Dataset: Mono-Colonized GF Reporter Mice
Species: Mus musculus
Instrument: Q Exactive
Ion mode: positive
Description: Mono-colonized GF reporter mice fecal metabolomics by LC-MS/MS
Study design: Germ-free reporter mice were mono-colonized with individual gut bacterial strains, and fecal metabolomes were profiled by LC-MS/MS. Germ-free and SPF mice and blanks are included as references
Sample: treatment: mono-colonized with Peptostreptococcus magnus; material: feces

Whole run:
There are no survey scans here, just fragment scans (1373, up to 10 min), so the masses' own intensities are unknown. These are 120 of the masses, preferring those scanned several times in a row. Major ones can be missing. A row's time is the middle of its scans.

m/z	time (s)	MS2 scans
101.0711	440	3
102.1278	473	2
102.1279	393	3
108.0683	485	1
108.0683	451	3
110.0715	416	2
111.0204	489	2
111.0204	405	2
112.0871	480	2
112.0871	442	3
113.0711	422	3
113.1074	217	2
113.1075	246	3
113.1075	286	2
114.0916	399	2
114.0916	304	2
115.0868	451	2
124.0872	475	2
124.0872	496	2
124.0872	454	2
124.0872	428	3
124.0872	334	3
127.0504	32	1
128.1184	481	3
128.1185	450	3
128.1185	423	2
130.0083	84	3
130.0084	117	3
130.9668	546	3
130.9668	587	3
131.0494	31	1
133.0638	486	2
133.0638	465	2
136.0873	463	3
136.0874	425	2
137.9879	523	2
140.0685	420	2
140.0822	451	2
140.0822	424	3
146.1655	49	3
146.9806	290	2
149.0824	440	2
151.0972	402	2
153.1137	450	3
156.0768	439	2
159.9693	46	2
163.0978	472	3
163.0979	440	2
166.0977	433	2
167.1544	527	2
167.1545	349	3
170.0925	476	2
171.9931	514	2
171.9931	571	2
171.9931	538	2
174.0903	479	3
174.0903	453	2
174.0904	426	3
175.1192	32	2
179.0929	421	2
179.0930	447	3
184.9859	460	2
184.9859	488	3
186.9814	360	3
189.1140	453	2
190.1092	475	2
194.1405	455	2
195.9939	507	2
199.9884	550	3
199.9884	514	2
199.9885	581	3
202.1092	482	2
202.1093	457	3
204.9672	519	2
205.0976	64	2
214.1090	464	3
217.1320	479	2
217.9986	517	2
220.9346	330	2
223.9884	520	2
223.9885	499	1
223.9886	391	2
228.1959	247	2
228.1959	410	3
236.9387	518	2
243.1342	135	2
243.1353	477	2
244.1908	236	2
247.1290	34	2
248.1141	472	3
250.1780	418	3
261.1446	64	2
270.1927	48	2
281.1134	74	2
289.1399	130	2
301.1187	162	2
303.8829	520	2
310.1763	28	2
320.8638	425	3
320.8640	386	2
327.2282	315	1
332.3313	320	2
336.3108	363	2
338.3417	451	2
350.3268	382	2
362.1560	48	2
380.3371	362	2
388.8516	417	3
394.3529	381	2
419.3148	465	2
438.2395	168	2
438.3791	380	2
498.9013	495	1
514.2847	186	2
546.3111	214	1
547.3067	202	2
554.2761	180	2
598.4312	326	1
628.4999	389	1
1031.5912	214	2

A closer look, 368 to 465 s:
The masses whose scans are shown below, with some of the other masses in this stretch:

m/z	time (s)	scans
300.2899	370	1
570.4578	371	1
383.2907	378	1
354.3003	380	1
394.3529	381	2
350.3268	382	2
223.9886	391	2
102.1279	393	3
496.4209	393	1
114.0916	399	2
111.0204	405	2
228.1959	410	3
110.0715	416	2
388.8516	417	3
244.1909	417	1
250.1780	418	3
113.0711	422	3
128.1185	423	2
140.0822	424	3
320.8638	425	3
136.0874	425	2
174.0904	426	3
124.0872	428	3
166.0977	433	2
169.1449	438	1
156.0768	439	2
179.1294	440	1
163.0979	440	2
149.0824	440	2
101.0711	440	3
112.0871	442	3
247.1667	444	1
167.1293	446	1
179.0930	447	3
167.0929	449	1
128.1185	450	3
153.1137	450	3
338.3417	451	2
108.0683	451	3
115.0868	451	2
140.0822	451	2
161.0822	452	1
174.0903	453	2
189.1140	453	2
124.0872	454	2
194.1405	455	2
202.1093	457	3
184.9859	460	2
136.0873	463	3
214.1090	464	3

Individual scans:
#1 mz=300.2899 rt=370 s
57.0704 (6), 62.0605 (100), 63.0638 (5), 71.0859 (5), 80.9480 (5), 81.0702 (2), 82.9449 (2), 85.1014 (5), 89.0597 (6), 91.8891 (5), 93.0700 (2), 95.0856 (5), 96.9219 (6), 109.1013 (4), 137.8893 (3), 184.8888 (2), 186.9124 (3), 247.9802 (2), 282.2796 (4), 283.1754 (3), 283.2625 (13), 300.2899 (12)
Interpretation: Lipid: NAE 16:0 (C18H37NO2, [M+H]+).

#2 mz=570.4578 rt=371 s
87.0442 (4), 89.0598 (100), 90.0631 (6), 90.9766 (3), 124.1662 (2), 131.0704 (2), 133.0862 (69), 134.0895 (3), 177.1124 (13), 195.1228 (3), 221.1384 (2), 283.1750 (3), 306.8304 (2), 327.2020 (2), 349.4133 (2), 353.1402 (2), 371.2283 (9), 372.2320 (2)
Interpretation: Ion C29H64NO9+, likely [M+NH4]+ of C29H60O9; structure open. Confidence 0.96.
Ranked candidates for C29H60O9 [M+NH4]+:
  CCCCCCCCCCCC(C)OCCOCCOCCOCCOCCOCCOCCOCCO (26%)
  CCCCCCCCCCCCCOCCOCCOCCOCCOCCOCCOCCOCCO (14%)
  CCCCCCCCCCC(CC)OCCOCCOCCOCCOCCOCCOCCOCCO (in silico) (4%)
  CCCCCCC(CCCCCC)OCCOCCOCCOCCOCCOCCOCCOCCO (in silico) (3%)
  something else (53%)

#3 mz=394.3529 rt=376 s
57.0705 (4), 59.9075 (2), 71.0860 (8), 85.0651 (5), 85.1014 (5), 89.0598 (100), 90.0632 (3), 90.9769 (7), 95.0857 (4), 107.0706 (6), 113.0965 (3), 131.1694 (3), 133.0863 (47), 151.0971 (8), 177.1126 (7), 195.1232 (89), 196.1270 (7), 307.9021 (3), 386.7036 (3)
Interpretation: Peaks explained: 195.1232 C8H19O5+, 151.0971 C6H15O4+. Ion C21H48NO5+, likely [M+NH4]+ of C21H44O5; structure open. Confidence 0.98.
Ranked candidates for C21H44O5 [M+NH4]+:
  2-[2-[2-(2-tridecoxyethoxy)ethoxy]ethoxy]ethanol, CCCCCCCCCCCCCOCCOCCOCCOCCO (13%)
  2-[2-[2-(2-tridecan-7-yloxyethoxy)ethoxy]ethoxy]ethanol, CCCCCCC(CCCCCC)OCCOCCOCCOCCO (6%)
  CCCCCCCCCCCC(C)OCCOCCOCCOCCO (in silico) (4%)
  something else (77%)

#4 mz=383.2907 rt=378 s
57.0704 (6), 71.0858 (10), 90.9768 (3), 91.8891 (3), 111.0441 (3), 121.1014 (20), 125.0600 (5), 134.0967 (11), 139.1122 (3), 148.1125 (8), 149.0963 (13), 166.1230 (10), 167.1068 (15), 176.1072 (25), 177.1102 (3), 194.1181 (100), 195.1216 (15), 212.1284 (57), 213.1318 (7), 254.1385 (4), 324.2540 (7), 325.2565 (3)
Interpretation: Peaks explained: 212.1284 C11H18NO3+, 194.1181 C11H16NO2+. Ion C21H39N2O4+, likely [M+NH4]+ of C21H35NO4; structure open. Confidence 0.97.

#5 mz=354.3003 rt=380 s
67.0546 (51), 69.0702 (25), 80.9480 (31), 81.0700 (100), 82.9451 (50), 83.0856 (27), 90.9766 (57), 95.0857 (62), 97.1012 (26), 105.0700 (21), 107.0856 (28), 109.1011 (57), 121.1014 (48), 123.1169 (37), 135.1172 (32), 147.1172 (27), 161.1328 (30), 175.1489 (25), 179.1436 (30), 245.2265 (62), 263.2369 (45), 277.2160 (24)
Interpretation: Fragments: 95.0857 C7H11+, 81.0700 C6H9+. The ion is C21H40NO3+. Confidence 0.99.

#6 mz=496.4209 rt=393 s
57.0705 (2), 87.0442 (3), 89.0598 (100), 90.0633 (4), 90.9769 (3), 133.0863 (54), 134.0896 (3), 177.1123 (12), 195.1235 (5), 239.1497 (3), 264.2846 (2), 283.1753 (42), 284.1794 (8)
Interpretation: Ion C26H58NO7+, likely [M+NH4]+ of C26H54O7; structure open. Confidence 0.90.

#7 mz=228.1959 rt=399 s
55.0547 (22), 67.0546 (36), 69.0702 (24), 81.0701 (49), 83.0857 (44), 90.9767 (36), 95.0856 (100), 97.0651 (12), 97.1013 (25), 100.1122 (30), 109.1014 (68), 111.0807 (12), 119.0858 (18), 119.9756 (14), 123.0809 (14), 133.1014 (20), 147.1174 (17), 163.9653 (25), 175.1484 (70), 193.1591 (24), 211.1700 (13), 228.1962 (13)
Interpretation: The ion is C13H26NO2+. Confidence 1.00.

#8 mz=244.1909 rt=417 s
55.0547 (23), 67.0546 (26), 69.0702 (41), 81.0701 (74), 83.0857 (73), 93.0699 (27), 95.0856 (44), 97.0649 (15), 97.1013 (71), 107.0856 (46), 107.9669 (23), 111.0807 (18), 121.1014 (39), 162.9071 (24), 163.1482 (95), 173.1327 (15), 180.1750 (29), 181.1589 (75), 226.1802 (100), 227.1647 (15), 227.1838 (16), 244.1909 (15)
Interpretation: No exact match. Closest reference: Brassylic acid, O=C(O)CCCCCCCCCCCC(=O)O ([M+H]+ 245.1747), shifted by -0.9840 (+HN -O). Formula C13H25NO3, [M+H]+. Reads as O replaced by NH (such as acid to amide). Treat the relationship as a lead only.

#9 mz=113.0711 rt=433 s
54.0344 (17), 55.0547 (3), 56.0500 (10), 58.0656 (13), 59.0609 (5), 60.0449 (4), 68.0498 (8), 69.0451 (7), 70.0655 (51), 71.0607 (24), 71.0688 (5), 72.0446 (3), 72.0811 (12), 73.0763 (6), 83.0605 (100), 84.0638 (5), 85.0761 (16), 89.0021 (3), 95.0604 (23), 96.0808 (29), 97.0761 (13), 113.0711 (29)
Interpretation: Ion C5H9N2O+, likely [M+H]+ of C5H8N2O; structure open. Confidence 0.77.

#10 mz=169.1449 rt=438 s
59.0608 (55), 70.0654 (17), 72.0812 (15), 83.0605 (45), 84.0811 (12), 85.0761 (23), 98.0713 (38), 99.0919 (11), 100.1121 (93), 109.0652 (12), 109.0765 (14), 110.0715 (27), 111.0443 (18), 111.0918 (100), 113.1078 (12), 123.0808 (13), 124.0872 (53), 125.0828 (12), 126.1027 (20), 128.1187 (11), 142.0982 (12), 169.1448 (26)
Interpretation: Ion C8H17N4+, likely [M+H]+ of C8H16N4; structure open. Confidence 0.80.

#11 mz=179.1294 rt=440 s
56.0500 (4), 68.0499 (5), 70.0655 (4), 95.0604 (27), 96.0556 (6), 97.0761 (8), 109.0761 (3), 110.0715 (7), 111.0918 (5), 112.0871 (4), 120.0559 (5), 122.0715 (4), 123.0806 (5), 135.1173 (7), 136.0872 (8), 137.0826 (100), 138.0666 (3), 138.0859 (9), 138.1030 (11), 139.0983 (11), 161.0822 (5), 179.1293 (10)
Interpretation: The ion is C9H15N4+. Confidence 1.00.

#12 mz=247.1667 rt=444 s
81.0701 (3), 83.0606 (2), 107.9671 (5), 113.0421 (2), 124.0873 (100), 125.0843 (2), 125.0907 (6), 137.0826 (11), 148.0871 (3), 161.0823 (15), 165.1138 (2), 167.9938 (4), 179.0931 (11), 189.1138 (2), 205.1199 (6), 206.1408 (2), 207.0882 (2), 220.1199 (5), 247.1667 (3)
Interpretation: The ion is C12H19N6+. Confidence 0.97.

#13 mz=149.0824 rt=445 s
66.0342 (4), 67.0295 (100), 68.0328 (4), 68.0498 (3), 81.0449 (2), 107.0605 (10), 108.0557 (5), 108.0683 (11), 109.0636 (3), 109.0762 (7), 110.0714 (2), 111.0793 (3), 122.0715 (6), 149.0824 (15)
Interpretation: The ion is C7H9N4+. Confidence 1.00.

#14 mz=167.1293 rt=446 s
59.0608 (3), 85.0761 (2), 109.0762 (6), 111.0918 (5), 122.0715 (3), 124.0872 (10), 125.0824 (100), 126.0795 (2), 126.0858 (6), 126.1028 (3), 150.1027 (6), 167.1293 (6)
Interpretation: Assigned ions: 150.1027 C8H12N3+, 125.0824 C5H9N4+, 124.0872 C6H10N3+. The ion is C8H15N4+. Confidence 1.00.

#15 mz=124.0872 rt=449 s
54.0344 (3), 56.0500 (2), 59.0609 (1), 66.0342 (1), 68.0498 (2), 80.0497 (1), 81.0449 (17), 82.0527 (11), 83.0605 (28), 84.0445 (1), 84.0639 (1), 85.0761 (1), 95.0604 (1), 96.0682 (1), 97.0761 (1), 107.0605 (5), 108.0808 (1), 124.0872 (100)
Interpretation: The ion is C6H10N3+. Confidence 1.00.

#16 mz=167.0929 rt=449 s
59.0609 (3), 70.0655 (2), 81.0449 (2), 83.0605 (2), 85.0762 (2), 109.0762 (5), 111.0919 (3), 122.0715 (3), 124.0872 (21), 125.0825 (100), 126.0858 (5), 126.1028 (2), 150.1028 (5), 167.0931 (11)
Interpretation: Assigned product ions: 125.0825 C5H9N4+, 124.0872 C6H10N3+. Ion C7H11N4O+, likely [M+H]+ of C7H10N4O; structure open. Confidence 0.95.
Ranked candidates for C7H10N4O [M+H]+:
  CC(=O)Nc1nc(C)nc(C)n1 (in silico) (6%)
  CC(=O)Nc1nnc(C)c(C)n1 (in silico) (5%)
  N-[6-(methylamino)pyrimidin-4-yl]acetamide, CNc1cc(NC(C)=O)ncn1 (4%)
  something else (85%)

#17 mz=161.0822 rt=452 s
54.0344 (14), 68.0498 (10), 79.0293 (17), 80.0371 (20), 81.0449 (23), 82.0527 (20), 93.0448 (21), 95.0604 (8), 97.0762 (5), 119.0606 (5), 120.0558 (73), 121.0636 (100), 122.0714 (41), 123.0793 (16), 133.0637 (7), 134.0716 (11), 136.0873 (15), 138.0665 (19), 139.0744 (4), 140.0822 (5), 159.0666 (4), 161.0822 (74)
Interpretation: The ion is C8H9N4+. Confidence 1.00.

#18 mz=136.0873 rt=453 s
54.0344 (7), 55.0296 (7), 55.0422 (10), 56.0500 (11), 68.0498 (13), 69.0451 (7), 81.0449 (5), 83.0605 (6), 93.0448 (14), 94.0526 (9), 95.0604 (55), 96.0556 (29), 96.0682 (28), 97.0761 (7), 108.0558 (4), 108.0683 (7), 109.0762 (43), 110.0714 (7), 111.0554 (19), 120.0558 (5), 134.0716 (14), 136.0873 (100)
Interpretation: The ion is C7H10N3+. Confidence 0.94.

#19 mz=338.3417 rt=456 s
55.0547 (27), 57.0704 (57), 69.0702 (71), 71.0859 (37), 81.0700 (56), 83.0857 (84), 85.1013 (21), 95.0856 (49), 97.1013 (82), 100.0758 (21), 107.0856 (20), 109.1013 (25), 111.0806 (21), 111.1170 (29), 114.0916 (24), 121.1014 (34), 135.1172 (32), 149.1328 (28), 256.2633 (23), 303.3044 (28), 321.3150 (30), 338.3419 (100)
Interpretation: C22H43NO, seen as [M+H]+: FA 22:1 amide. The chain is known only by its carbons and double bonds.

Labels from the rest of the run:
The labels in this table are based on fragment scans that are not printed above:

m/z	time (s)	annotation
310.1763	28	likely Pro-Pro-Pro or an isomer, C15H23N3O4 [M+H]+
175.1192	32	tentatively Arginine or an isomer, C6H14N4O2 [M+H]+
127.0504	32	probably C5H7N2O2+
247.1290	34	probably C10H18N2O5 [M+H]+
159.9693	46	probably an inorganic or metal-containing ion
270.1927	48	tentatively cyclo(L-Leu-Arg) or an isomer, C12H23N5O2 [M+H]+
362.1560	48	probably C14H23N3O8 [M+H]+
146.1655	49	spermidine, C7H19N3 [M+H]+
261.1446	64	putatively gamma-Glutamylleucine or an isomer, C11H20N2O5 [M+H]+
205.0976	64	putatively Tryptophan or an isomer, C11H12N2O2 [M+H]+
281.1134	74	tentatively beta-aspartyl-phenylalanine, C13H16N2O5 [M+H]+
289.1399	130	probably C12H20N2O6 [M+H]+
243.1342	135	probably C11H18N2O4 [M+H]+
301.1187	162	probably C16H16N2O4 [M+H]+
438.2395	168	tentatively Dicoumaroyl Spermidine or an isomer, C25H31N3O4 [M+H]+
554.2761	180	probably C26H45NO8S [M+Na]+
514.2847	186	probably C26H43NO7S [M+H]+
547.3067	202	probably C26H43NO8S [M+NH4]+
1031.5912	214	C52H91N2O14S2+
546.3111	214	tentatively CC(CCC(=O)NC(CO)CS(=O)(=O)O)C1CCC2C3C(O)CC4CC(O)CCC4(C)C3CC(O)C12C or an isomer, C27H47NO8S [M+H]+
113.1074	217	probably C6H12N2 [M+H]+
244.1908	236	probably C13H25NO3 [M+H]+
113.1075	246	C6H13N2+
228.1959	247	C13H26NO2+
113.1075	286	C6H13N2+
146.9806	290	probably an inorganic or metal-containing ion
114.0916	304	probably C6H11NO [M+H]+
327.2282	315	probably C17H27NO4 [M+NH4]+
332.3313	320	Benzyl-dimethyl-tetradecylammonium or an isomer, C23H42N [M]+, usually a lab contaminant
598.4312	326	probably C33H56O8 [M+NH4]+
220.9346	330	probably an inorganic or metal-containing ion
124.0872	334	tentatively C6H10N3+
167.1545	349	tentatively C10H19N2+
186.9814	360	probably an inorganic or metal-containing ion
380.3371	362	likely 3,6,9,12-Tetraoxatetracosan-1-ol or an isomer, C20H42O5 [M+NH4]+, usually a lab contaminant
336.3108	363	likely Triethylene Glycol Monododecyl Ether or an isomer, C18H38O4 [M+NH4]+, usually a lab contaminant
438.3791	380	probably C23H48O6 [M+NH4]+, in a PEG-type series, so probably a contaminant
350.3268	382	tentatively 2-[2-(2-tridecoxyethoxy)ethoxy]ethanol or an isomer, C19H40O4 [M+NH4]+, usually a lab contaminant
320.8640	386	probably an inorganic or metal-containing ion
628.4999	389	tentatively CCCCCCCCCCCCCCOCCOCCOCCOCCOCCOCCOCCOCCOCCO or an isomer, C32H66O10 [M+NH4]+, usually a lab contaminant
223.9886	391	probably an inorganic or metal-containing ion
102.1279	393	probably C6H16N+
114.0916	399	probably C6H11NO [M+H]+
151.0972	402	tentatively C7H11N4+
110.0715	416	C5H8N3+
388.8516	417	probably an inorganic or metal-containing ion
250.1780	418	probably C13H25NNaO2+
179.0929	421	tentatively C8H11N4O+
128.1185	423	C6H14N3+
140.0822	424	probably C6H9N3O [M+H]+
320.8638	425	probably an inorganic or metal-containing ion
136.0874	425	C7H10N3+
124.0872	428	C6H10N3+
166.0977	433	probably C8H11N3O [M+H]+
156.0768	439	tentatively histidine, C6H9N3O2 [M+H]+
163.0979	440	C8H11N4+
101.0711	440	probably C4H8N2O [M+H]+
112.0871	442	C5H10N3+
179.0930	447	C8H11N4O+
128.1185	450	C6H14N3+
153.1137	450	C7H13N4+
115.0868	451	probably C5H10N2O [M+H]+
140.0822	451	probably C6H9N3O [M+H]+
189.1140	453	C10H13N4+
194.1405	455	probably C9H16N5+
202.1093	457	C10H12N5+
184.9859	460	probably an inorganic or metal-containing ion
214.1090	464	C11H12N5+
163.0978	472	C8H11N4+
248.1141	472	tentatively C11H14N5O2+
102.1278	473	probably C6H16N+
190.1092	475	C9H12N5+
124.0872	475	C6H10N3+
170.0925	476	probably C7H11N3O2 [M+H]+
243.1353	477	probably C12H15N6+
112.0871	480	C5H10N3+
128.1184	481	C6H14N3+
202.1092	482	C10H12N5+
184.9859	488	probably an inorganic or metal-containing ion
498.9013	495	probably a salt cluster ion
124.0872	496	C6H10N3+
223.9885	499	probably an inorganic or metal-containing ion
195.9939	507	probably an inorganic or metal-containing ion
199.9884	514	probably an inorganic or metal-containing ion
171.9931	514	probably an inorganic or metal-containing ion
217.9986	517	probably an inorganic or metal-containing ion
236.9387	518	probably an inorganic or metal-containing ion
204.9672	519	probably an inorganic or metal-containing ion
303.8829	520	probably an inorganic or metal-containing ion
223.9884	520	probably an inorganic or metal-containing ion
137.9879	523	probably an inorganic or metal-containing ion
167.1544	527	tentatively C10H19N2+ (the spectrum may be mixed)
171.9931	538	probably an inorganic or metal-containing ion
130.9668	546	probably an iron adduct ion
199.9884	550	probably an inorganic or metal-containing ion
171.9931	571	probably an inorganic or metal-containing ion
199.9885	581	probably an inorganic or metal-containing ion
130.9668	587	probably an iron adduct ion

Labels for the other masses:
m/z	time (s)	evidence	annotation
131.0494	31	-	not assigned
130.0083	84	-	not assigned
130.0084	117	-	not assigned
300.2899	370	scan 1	NAE 16:0, C18H37NO2 [M+H]+
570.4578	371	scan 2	probably C29H60O9 [M+NH4]+, in a PEG-type series, so probably a contaminant
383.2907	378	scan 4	probably C21H35NO4 [M+NH4]+
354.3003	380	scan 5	C21H40NO3+
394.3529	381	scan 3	probably C21H44O5 [M+NH4]+, in a PEG-type series, so probably a contaminant
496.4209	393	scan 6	probably C26H54O7 [M+NH4]+, in a PEG-type series, so probably a contaminant
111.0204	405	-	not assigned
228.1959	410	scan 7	C13H26NO2+
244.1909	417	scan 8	probably C13H25NO3 [M+H]+
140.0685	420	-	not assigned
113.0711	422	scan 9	probably C5H8N2O [M+H]+
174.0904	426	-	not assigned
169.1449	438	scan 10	probably C8H16N4 [M+H]+
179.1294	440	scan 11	C9H15N4+
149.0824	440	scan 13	C7H9N4+
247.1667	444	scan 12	C12H19N6+
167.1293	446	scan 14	C8H15N4+
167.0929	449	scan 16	probably C7H10N4O [M+H]+
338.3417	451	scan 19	putatively FA 22:1 amide, C22H43NO [M+H]+, usually a lab contaminant
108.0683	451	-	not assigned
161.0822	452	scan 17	C8H9N4+
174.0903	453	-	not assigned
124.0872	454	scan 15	C6H10N3+
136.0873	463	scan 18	C7H10N3+
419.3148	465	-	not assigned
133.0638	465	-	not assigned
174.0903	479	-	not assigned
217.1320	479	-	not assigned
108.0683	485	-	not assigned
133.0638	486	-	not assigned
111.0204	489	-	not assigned